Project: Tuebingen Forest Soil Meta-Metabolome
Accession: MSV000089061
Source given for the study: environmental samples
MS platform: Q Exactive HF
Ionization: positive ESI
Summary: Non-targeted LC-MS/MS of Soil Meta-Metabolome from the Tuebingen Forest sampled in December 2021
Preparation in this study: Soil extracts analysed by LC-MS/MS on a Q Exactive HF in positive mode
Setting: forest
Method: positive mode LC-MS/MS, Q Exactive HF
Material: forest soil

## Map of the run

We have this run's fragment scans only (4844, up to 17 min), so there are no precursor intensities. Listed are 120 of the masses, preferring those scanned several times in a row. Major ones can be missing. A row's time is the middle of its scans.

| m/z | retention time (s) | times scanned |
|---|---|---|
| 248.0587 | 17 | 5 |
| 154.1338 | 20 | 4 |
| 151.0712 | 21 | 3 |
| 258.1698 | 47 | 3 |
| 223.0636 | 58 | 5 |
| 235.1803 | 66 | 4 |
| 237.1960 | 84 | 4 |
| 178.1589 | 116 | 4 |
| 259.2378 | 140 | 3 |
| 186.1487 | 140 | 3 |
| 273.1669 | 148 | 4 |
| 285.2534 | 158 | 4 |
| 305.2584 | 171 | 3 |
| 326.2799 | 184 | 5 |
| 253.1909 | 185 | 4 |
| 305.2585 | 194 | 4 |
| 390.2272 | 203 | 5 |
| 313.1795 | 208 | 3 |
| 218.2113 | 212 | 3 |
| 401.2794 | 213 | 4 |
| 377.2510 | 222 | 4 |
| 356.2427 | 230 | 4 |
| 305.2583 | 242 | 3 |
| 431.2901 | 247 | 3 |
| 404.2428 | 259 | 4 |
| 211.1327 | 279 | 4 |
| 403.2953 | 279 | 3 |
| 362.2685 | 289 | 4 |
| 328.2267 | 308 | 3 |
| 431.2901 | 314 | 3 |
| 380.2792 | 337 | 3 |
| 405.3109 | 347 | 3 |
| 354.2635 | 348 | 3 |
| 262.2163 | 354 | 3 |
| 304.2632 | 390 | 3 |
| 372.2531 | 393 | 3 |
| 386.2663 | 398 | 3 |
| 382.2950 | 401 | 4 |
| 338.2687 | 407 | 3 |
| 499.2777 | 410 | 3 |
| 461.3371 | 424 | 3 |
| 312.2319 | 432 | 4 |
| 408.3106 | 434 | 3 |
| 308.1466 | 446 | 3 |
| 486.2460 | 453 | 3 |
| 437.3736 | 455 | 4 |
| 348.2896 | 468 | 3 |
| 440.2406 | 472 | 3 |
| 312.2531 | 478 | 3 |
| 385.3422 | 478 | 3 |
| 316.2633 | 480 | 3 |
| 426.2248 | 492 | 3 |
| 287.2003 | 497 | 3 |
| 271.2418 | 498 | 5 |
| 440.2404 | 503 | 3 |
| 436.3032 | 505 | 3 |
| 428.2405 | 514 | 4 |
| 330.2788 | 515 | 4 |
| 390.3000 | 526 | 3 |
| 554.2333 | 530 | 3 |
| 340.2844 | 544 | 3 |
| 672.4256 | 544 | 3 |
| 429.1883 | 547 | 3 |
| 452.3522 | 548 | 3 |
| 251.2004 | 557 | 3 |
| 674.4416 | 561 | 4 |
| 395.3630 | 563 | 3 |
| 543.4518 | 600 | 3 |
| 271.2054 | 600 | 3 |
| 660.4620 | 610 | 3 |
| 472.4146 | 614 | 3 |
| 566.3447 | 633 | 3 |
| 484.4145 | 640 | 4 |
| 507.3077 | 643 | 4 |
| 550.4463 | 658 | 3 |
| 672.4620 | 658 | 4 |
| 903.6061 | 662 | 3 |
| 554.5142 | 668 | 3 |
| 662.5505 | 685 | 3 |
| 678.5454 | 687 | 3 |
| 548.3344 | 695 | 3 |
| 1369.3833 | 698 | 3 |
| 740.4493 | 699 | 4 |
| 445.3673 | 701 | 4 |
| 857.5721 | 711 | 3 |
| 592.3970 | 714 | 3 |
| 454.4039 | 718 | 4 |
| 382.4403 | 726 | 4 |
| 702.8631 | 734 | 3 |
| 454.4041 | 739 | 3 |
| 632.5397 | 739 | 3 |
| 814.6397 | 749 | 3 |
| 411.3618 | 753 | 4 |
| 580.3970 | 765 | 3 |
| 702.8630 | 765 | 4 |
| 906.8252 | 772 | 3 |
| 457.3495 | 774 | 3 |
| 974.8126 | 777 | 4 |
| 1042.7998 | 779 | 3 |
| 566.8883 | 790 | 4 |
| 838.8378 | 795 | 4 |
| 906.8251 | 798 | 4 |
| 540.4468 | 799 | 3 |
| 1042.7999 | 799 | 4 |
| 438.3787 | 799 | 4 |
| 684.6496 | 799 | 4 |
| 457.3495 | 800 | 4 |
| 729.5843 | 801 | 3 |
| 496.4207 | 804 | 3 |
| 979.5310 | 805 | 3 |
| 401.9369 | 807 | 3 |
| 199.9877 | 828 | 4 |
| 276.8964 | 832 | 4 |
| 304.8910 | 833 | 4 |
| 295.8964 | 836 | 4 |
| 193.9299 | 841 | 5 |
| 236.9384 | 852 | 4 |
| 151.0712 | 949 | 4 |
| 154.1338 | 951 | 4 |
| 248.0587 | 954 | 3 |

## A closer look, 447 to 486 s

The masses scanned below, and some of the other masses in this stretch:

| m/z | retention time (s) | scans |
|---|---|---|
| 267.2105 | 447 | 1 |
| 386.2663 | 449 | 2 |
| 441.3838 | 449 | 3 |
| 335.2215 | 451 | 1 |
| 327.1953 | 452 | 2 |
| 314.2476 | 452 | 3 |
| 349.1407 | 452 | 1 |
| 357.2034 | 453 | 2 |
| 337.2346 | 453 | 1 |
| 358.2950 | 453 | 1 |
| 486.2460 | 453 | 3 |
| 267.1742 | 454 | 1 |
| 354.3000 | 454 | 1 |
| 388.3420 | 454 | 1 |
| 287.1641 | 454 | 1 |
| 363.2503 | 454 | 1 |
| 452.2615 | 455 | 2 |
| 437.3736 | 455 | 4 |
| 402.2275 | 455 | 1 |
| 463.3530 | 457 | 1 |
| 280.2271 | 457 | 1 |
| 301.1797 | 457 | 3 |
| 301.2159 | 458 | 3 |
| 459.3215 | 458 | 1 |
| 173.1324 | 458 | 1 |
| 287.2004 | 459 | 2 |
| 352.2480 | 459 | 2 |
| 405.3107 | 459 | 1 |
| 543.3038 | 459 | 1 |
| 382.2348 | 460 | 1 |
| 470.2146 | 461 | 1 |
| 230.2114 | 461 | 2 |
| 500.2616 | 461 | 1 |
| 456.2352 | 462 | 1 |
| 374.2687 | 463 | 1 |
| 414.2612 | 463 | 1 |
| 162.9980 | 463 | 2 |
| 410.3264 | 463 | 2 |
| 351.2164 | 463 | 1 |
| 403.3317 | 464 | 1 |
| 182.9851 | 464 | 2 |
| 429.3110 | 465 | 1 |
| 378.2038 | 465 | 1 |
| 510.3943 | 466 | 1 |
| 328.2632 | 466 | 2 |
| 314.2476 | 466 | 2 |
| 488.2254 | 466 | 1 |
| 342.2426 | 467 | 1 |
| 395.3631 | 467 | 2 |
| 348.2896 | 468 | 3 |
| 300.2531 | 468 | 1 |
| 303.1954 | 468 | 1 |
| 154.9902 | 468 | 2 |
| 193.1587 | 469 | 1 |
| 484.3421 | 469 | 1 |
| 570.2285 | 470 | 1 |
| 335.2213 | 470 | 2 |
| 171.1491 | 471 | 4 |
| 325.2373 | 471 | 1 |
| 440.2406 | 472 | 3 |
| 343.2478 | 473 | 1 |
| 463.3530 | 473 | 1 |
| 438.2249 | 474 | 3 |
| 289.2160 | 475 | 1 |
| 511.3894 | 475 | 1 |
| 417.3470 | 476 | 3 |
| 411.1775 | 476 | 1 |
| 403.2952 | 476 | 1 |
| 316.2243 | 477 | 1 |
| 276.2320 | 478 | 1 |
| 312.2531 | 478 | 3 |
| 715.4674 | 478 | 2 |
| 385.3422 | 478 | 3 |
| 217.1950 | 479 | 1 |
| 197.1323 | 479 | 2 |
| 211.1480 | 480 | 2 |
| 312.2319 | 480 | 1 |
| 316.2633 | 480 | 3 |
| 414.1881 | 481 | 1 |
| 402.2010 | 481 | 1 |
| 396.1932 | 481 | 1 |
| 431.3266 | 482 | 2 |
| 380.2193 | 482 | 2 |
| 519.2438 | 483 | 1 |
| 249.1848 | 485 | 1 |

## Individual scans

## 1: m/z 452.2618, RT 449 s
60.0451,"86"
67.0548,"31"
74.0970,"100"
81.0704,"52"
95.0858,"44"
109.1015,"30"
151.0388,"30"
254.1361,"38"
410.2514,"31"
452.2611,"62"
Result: Best ion formula, uncertain: C22H39NNaO7+. This ion alone may not settle the call. Confidence 0.76.
Peak formulas, by exact mass:
  60.0451 = C2H6NO+
  67.0548 = C5H7+
  74.0970 = C4H12N+
  81.0704 = C6H9+
  95.0858 = C7H11+
  109.1015 = C8H13+
  151.0388 = C8H7O3+
  254.1361 = C11H21NNaO4+ (loss of C11H18O3)
  410.2514 = C20H37NNaO6+ (loss of C2H2O)
  452.2611 = C22H39NNaO7+ (precursor)

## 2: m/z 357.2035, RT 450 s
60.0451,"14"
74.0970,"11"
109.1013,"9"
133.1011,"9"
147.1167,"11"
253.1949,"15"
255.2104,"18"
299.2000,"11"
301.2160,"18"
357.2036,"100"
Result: Ion C20H30NaO4+, likely [M+Na]+ of C20H30O4; structure open. Confidence 0.93.
Peak formulas, by exact mass:
  109.1013 = C8H13+
  253.1949 = C19H25+
  255.2104 = C19H27+ (loss of CH3NaO4)
  299.2000 = C20H27O2+
  357.2036 = C20H30NaO4+ (precursor)

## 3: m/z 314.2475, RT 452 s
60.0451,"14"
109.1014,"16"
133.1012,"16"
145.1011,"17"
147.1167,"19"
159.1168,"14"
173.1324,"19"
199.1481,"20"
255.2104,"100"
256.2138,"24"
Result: The ion is C21H32NO+. Confidence 0.96.
Peak formulas, by exact mass:
  60.0451 = C2H6NO+
  109.1014 = C8H13+
  199.1481 = C15H19+ (loss of C6H13NO)
  255.2104 = C19H27+ (loss of C2H5NO)

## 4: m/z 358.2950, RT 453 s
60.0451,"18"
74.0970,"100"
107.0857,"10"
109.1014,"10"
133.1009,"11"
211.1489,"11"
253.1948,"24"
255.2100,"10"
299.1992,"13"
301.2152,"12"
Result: Best ion formula, uncertain: C20H40NO4+. Confidence 0.55.
Peak formulas, by exact mass:
  60.0451 = C2H6NO+
  74.0970 = C4H12N+
  107.0857 = C8H11+
  109.1014 = C8H13+
  255.2100 = C19H27+

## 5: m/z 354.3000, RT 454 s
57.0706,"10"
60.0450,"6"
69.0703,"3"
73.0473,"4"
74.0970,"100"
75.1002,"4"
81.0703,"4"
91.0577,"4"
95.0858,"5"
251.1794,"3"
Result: The ion is C21H40NO3+. Confidence 1.00.
Peak formulas, by exact mass:
  57.0706 = C4H9+
  81.0703 = C6H9+
  95.0858 = C7H11+

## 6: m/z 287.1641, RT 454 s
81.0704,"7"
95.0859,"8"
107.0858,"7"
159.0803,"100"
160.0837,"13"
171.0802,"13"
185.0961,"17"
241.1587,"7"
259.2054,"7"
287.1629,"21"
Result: Ion C18H23O3+, likely [M+H]+ of C18H22O3; structure open. Confidence 0.94.
Structure candidates for C18H22O3 [M+H]+, most likely first:
  Cc1ccc2c(c1)C(=O)CC1C(C)(C(=O)O)CCCC21C (20%)
  Cc1ccc2c(c1)C1(C)CCCC(C)(C(=O)O)C1CC2=O (in silico) (3%)
  none of these (77%)
Peak formulas, by exact mass:
  81.0704 = C6H9+
  95.0859 = C7H11+ (loss of C11H12O3)
  107.0858 = C8H11+ (loss of C10H12O3)
  159.0803 = C11H11O+ (loss of C7H12O2)
  171.0802 = C12H11O+ (loss of C6H12O2)
  185.0961 = C13H13O+ (loss of C5H10O2)
  241.1587 = C17H21O+ (loss of CH2O2)
  287.1629 = C18H23O3+ (precursor)

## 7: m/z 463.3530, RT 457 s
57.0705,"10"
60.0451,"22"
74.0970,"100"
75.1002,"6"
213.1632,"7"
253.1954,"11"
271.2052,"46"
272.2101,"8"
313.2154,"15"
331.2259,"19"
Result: No annotation.

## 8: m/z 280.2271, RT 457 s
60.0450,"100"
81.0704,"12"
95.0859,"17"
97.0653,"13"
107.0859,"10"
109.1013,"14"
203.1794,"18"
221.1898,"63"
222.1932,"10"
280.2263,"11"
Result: The ion is C17H30NO2+. Confidence 0.99.
Peak formulas, by exact mass:
  60.0450 = C2H6NO+
  81.0704 = C6H9+ (loss of C11H21NO2)
  95.0859 = C7H11+ (loss of C10H19NO2)
  97.0653 = C6H9O+ (loss of C11H21NO)
  107.0859 = C8H11+ (loss of C9H19NO2)
  109.1013 = C8H13+ (loss of C9H17NO2)
  203.1794 = C15H23+ (loss of C2H7NO2)
  221.1898 = C15H25O+ (loss of C2H5NO)
  280.2263 = C17H30NO2+ (precursor)

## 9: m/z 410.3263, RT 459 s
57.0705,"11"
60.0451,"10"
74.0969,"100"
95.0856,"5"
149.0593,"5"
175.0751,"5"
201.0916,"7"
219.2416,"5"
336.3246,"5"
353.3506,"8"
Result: Best ion formula, uncertain: C24H44NO4+. Confidence 0.90.
Structure candidates for C24H40O4 [M+NH4]+, most likely first:
  C=C1CCCC2C1(C)CCC(C)C2(C)CCC1(C)CCC(C(C)C(=O)O)OO1 (20%)
  Muqubilin, CC(=CCCC1(C)CCC(C(C)C(=O)O)OO1)CCC1=C(C)CCCC1(C)C (4%)
  none of these (76%)
Peak formulas, by exact mass:
  57.0705 = C4H9+
  60.0451 = C2H6NO+
  74.0969 = C4H12N+
  95.0856 = C7H11+
  149.0593 = C9H9O2+
  175.0751 = C11H11O2+
  201.0916 = C13H13O2+

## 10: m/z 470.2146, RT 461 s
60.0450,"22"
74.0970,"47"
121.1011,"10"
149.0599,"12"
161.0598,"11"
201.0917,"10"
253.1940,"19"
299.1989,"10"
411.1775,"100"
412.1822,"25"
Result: Unknown.

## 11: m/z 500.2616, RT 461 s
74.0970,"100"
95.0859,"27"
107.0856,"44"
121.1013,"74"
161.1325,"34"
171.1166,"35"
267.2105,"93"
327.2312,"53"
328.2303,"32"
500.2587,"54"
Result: Low-mass fragments fit 171.1166 C13H15+, 161.1325 C12H17+, 107.0856 C8H11+, 95.0859 C7H11+.

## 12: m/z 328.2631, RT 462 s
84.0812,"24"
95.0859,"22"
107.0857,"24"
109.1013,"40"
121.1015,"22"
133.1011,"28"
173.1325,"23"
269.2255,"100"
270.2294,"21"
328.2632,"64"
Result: The ion is C22H34NO+. This ion alone may not settle the call. Confidence 0.96.
Peak formulas, by exact mass:
  84.0812 = C5H10N+
  95.0859 = C7H11+
  107.0857 = C8H11+
  109.1013 = C8H13+
  269.2255 = C20H29+ (loss of C2H5NO)
  328.2632 = C22H34NO+ (precursor)

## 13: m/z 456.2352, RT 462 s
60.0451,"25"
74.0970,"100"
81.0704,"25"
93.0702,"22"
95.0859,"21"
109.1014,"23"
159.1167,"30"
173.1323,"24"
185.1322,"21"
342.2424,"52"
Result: Best ion formula, uncertain: C24H35NNaO6+. This ion alone may not settle the call. Confidence 0.79.
Peak formulas, by exact mass:
  60.0451 = C2H6NO+
  74.0970 = C4H12N+
  81.0704 = C6H9+
  93.0702 = C7H9+
  95.0859 = C7H11+
  109.1014 = C8H13+
  185.1322 = C14H17+
  342.2424 = C22H32NO2+ (loss of C2H3NaO4)

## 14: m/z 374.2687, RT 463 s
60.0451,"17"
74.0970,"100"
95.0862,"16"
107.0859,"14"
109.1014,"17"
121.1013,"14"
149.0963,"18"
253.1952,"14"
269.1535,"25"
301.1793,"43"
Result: Best ion formula, uncertain: C23H36NO3+. Confidence 0.63.
Peak formulas, by exact mass:
  60.0451 = C2H6NO+
  74.0970 = C4H12N+
  95.0862 = C7H11+
  107.0859 = C8H11+
  109.1014 = C8H13+
  149.0963 = C10H13O+
  253.1952 = C19H25+ (loss of C4H11NO3)
  301.1793 = C19H25O3+ (loss of C4H11N)

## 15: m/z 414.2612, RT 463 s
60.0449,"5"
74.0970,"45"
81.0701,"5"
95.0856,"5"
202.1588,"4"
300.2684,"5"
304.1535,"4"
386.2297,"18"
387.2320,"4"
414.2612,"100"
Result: Best ion formula, uncertain: C23H37NNaO4+. This ion alone may not settle the call. Confidence 0.65.
Peak formulas, by exact mass:
  60.0449 = C2H6NO+
  74.0970 = C4H12N+
  81.0701 = C6H9+
  95.0856 = C7H11+
  202.1588 = C14H20N+
  300.2684 = C21H34N+ (loss of C2H3NaO4)
  386.2297 = C21H33NNaO4+ (loss of C2H4)
  414.2612 = C23H37NNaO4+ (precursor)

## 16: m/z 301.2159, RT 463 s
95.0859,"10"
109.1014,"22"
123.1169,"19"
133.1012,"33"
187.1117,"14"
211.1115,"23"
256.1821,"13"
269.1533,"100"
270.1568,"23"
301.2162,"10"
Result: The ion is C20H29O2+.

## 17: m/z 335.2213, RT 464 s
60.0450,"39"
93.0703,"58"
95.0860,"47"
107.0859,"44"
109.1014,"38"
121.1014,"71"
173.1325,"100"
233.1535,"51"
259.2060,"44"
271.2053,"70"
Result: Ion C20H31O4+, likely [M+H]+ of C20H30O4; structure open. Confidence 0.87.
Structure candidates for C20H30O4 [M+H]+, most likely first:
  C=CC1(C)CC(O)C2(CCC3C(C)(C(=O)O)CCCC3(C)C2=O)C1 (12%)
  CC1(C(=O)O)CCCC2(C)C3CCC4CC3(CCC12)CC4C(=O)O (6%)
  CC(C)C1=CC23CCC4C(C)(C(=O)O)CCCC4(C)C2CC1OO3 (5%)
  CC1C(=O)C23CCC4C(C)(C(=O)O)CCCC4(C)C2(O)CCC1C3 (4%)
  Agathic acid, C=C1CCC2C(C)(C(=O)O)CCCC2(C)C1CCC(C)=CC(=O)O (3%)
  none of these (70%)
Peak formulas, by exact mass:
  93.0703 = C7H9+
  95.0860 = C7H11+
  107.0859 = C8H11+
  109.1014 = C8H13+
  233.1535 = C15H21O2+ (loss of C5H10O2)
  259.2060 = C18H27O+ (loss of C2H4O3)
  271.2053 = C19H27O+ (loss of CH2O2 + H2O)

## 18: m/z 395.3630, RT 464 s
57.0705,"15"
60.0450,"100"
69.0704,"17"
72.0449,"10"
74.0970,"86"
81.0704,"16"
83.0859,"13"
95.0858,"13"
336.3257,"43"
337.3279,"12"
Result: Low-mass fragments fit 95.0858 C7H11+, 83.0859 C6H11+, 72.0449 C3H6NO+.

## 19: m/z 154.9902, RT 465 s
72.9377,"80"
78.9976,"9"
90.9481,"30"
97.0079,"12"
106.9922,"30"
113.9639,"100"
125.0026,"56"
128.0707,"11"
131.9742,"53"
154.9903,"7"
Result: Likely iron adduct ion: FeC4H7N2O+. Confidence 0.90.

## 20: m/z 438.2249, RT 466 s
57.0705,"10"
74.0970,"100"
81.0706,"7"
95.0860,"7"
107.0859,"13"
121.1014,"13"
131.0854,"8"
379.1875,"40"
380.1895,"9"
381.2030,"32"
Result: Low-mass fragments fit 107.0859 C8H11+, 95.0860 C7H11+.

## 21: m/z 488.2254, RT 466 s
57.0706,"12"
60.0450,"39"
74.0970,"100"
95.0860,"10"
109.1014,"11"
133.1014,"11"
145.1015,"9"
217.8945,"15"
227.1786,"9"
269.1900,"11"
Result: Low-mass fragments fit 109.1014 C8H13+, 95.0860 C7H11+.

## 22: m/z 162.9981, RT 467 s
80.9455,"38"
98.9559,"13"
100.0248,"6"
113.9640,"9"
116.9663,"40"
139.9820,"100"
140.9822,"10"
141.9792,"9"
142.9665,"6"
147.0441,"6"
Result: Likely inorganic or metal-containing ion. Confidence 0.80.

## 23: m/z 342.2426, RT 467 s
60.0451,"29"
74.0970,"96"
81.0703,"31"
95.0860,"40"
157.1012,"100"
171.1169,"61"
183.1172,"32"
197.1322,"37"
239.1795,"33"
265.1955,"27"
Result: Ion C22H32NO2+, likely [M+H]+ of C22H31NO2; structure open. Confidence 0.80.
Peak formulas, by exact mass:
  60.0451 = C2H6NO+
  74.0970 = C4H12N+
  81.0703 = C6H9+
  95.0860 = C7H11+
  157.1012 = C12H13+ (loss of C10H19NO2)
  171.1169 = C13H15+ (loss of C9H17NO2)
  183.1172 = C14H15+ (loss of C8H17NO2)
  197.1322 = C15H17+ (loss of C7H15NO2)
  239.1795 = C18H23+ (loss of C4H9NO2)
  265.1955 = C20H25+ (loss of C2H7NO2)

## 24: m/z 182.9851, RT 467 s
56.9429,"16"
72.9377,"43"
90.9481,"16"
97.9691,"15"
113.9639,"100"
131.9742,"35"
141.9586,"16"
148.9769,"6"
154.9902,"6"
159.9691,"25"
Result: Likely inorganic or metal-containing ion. Confidence 0.80.

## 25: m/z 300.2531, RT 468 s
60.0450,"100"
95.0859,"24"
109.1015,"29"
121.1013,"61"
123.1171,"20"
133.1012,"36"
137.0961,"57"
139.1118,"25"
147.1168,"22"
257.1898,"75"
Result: Best ion formula, uncertain: C17H34NO3+. Confidence 0.54.
Peak formulas, by exact mass:
  60.0450 = C2H6NO+
  95.0859 = C7H11+
  109.1015 = C8H13+ (loss of C9H21NO3)
  137.0961 = C9H13O+
  139.1118 = C9H15O+ (loss of C8H19NO2)

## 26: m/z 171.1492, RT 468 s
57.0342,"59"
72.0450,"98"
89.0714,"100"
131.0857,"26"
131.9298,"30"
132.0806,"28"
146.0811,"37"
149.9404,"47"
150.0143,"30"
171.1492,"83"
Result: Ion C9H19N2O+, likely [M+H]+ of C9H18N2O; structure open.

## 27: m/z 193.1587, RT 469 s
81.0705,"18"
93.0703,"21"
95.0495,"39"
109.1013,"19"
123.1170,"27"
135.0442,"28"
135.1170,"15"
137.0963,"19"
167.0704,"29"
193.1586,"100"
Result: The ion is C13H21O+. Confidence 0.99.
Structure candidates for C13H20O [M+H]+, most likely first:
  1-(2,6,6-trimethylcyclohex-3-en-1-yl)but-2-en-1-one, CC=CC(=O)C1C(C)C=CCC1(C)C (23%)
  1-[(1R)-2,6,6-trimethylcyclohex-2-en-1-yl]but-2-en-1-one, CC=CC(=O)C1C(C)=CCCC1(C)C (14%)
  Damascone, CC=CC(=O)C1=C(C)CCCC1(C)C (11%)
  none of these (52%)
Peak formulas, by exact mass:
  81.0705 = C6H9+ (loss of C7H12O)
  93.0703 = C7H9+ (loss of C6H12O)
  95.0495 = C6H7O+ (loss of C7H14)
  109.1013 = C8H13+ (loss of C5H8O)
  137.0963 = C9H13O+ (loss of C4H8)
  193.1586 = C13H21O+ (precursor)

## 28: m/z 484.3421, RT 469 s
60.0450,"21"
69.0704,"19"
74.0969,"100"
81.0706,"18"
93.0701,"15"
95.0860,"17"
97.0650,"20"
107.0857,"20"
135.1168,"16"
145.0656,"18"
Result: Best ion formula, uncertain: C30H46NO4+. Confidence 0.60.
Peak formulas, by exact mass:
  60.0450 = C2H6NO+
  69.0704 = C5H9+
  74.0969 = C4H12N+
  81.0706 = C6H9+
  93.0701 = C7H9+
  95.0860 = C7H11+
  97.0650 = C6H9O+
  107.0857 = C8H11+
  145.0656 = C10H9O+

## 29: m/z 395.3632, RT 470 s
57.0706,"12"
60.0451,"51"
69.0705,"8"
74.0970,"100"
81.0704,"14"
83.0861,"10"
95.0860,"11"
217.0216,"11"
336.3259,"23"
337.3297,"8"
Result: Low-mass fragments fit 95.0860 C7H11+.

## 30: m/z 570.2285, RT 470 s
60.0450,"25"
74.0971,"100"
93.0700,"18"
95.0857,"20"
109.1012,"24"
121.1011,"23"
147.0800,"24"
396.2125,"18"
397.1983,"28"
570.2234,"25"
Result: Low-mass fragments fit 109.1012 C8H13+, 95.0857 C7H11+, 93.0700 C7H9+.

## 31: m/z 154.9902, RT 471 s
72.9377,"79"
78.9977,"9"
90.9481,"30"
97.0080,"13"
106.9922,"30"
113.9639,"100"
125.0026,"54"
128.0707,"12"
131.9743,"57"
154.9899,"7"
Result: Likely iron adduct ion: FeC4H7N2O+. Confidence 0.90.

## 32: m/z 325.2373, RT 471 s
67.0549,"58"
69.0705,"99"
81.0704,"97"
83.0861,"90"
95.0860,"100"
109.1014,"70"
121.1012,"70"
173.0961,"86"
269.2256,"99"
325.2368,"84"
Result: The ion is C19H33O4+. Confidence 0.99.
Peak formulas, by exact mass:
  67.0549 = C5H7+
  69.0705 = C5H9+
  81.0704 = C6H9+
  83.0861 = C6H11+
  95.0860 = C7H11+
  109.1014 = C8H13+
  173.0961 = C12H13O+
  325.2368 = C19H33O4+ (precursor)

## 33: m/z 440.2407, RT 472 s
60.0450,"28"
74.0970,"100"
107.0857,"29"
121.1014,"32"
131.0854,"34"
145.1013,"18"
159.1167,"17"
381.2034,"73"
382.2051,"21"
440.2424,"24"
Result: Low-mass fragments fit 107.0857 C8H11+.

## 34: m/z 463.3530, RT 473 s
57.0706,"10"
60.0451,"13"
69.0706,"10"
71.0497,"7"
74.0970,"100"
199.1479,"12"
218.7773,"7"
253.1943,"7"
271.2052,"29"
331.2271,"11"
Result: Best ion formula, uncertain: C27H47N2O4+. This ion alone may not settle the call. Confidence 0.58.
Peak formulas, by exact mass:
  57.0706 = C4H9+
  60.0451 = C2H6NO+
  69.0706 = C5H9+
  71.0497 = C4H7O+
  74.0970 = C4H12N+
  199.1479 = C15H19+
  253.1943 = C19H25+
  271.2052 = C19H27O+ (loss of C8H20N2O3)
  331.2271 = C21H31O3+ (loss of C6H16N2O)

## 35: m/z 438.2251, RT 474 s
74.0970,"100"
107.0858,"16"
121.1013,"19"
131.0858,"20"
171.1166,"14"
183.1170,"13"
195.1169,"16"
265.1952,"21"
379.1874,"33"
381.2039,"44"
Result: Low-mass fragments fit 171.1166 C13H15+, 107.0858 C8H11+.

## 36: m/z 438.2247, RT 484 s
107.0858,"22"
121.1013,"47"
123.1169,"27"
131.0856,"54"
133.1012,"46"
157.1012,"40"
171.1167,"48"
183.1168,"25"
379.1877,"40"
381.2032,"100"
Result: Low-mass fragments fit 171.1167 C13H15+, 157.1012 C12H13+, 107.0858 C8H11+. Candidate ion formulas, none certain: C19H37NO8P+ 0.21.

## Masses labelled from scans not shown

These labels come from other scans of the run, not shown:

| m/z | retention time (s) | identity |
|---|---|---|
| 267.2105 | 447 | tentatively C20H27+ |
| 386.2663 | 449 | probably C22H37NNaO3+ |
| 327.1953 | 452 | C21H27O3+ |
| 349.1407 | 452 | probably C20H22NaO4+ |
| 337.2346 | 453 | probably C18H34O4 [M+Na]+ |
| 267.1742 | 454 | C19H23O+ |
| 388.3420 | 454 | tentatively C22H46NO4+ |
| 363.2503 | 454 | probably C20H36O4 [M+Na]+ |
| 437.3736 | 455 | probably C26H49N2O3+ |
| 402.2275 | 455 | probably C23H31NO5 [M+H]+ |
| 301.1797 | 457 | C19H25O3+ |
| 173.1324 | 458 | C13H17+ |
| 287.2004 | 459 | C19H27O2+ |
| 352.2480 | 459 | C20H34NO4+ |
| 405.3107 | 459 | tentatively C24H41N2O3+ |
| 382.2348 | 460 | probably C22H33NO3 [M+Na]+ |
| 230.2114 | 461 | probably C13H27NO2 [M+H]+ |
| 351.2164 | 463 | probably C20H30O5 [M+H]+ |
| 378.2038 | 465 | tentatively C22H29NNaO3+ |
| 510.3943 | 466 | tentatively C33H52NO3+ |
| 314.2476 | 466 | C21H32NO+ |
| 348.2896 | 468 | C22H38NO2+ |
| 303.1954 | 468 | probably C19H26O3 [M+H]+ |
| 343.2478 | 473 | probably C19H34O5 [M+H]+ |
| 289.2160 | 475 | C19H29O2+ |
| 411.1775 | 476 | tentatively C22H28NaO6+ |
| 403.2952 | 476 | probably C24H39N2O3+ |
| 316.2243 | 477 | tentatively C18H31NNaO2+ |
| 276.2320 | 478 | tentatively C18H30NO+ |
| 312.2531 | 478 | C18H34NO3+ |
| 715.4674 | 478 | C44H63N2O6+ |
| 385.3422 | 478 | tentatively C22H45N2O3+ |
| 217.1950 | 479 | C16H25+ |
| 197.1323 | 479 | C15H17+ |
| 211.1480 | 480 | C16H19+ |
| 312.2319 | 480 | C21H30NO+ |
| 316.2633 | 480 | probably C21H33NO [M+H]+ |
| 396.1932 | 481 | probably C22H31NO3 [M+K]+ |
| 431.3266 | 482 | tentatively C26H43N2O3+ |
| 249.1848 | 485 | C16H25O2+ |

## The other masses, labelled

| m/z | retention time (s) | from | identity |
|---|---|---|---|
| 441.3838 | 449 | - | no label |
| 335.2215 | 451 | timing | probably [M+H]+ of the molecule that gives 357.2034 (C20H30O4) |
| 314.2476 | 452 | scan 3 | C21H32NO+ |
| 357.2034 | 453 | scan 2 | probably C20H30O4 [M+Na]+ |
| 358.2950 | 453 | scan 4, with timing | probably [M+NH4]+ of the molecule that gives 363.2503 (C20H36O4) |
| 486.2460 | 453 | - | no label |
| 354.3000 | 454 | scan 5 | C21H40NO3+ |
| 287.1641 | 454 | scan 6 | probably C18H22O3 [M+H]+ |
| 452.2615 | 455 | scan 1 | tentatively C22H39NNaO7+ |
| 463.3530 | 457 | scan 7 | no label |
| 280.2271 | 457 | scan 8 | C17H30NO2+ |
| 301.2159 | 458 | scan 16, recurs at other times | probably C20H29O2+ (perhaps background, or a peak's tail) |
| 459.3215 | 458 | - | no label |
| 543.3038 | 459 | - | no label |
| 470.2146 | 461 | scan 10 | no label |
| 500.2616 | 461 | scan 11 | no label |
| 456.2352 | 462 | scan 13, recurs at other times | tentatively C24H35NNaO6+ (perhaps background, or a peak's tail) |
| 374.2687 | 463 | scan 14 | tentatively C23H36NO3+ |
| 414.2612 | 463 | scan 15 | tentatively C23H37NNaO4+ |
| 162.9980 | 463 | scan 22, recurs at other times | probably an inorganic or metal-containing ion (perhaps background, or a peak's tail) |
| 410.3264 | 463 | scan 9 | tentatively C24H44NO4+ |
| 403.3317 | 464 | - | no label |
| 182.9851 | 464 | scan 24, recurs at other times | probably an inorganic or metal-containing ion (perhaps background, or a peak's tail) |
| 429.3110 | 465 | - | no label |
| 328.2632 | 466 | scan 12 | probably C22H34NO+ |
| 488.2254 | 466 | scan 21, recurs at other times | no label (perhaps background, or a peak's tail) |
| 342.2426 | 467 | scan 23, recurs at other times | probably C22H31NO2 [M+H]+ (perhaps background, or a peak's tail) |
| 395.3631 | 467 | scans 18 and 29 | no label |
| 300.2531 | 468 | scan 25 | tentatively C17H34NO3+ |
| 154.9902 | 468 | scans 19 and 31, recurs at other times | probably an iron adduct ion (perhaps background, or a peak's tail) |
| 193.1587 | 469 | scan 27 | C13H21O+ |
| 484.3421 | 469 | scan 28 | tentatively C30H46NO4+ |
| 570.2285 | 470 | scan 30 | no label |
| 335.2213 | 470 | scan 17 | probably C20H30O4 [M+H]+ |
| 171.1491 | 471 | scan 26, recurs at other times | probably C9H18N2O [M+H]+ (perhaps background, or a peak's tail) |
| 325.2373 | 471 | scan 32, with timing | probably [M+H-H2O]+ of the molecule that gives 343.2478 (C19H34O5) |
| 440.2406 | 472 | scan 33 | no label |
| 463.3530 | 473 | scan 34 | tentatively C27H47N2O4+ |
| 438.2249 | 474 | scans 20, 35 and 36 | no label |
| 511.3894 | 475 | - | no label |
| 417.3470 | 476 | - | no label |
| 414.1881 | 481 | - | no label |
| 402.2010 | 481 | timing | probably [M+2Na-H]+ of the molecule that gives 396.1932 (C22H31NO3) |
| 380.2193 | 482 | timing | probably [M+Na]+ of the molecule that gives 396.1932 (C22H31NO3) |
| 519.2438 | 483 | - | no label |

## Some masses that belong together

- At 453 s, 2 masses probably come from one molecule, C20H30O4: 357.2034 [M+Na]+ and 335.2215 [M+H]+.
- At 454 s, 2 masses probably come from one molecule, C20H36O4: 363.2503 [M+Na]+ and 358.2950 [M+NH4]+.
- At 473 s, 2 masses probably come from one molecule, C19H34O5: 343.2478 [M+H]+ and 325.2373 [M+H-H2O]+.
- At 481 s, 3 masses probably come from one molecule, C22H31NO3: 396.1932 [M+K]+, 380.2193 [M+Na]+ and 402.2010 [M+2Na-H]+.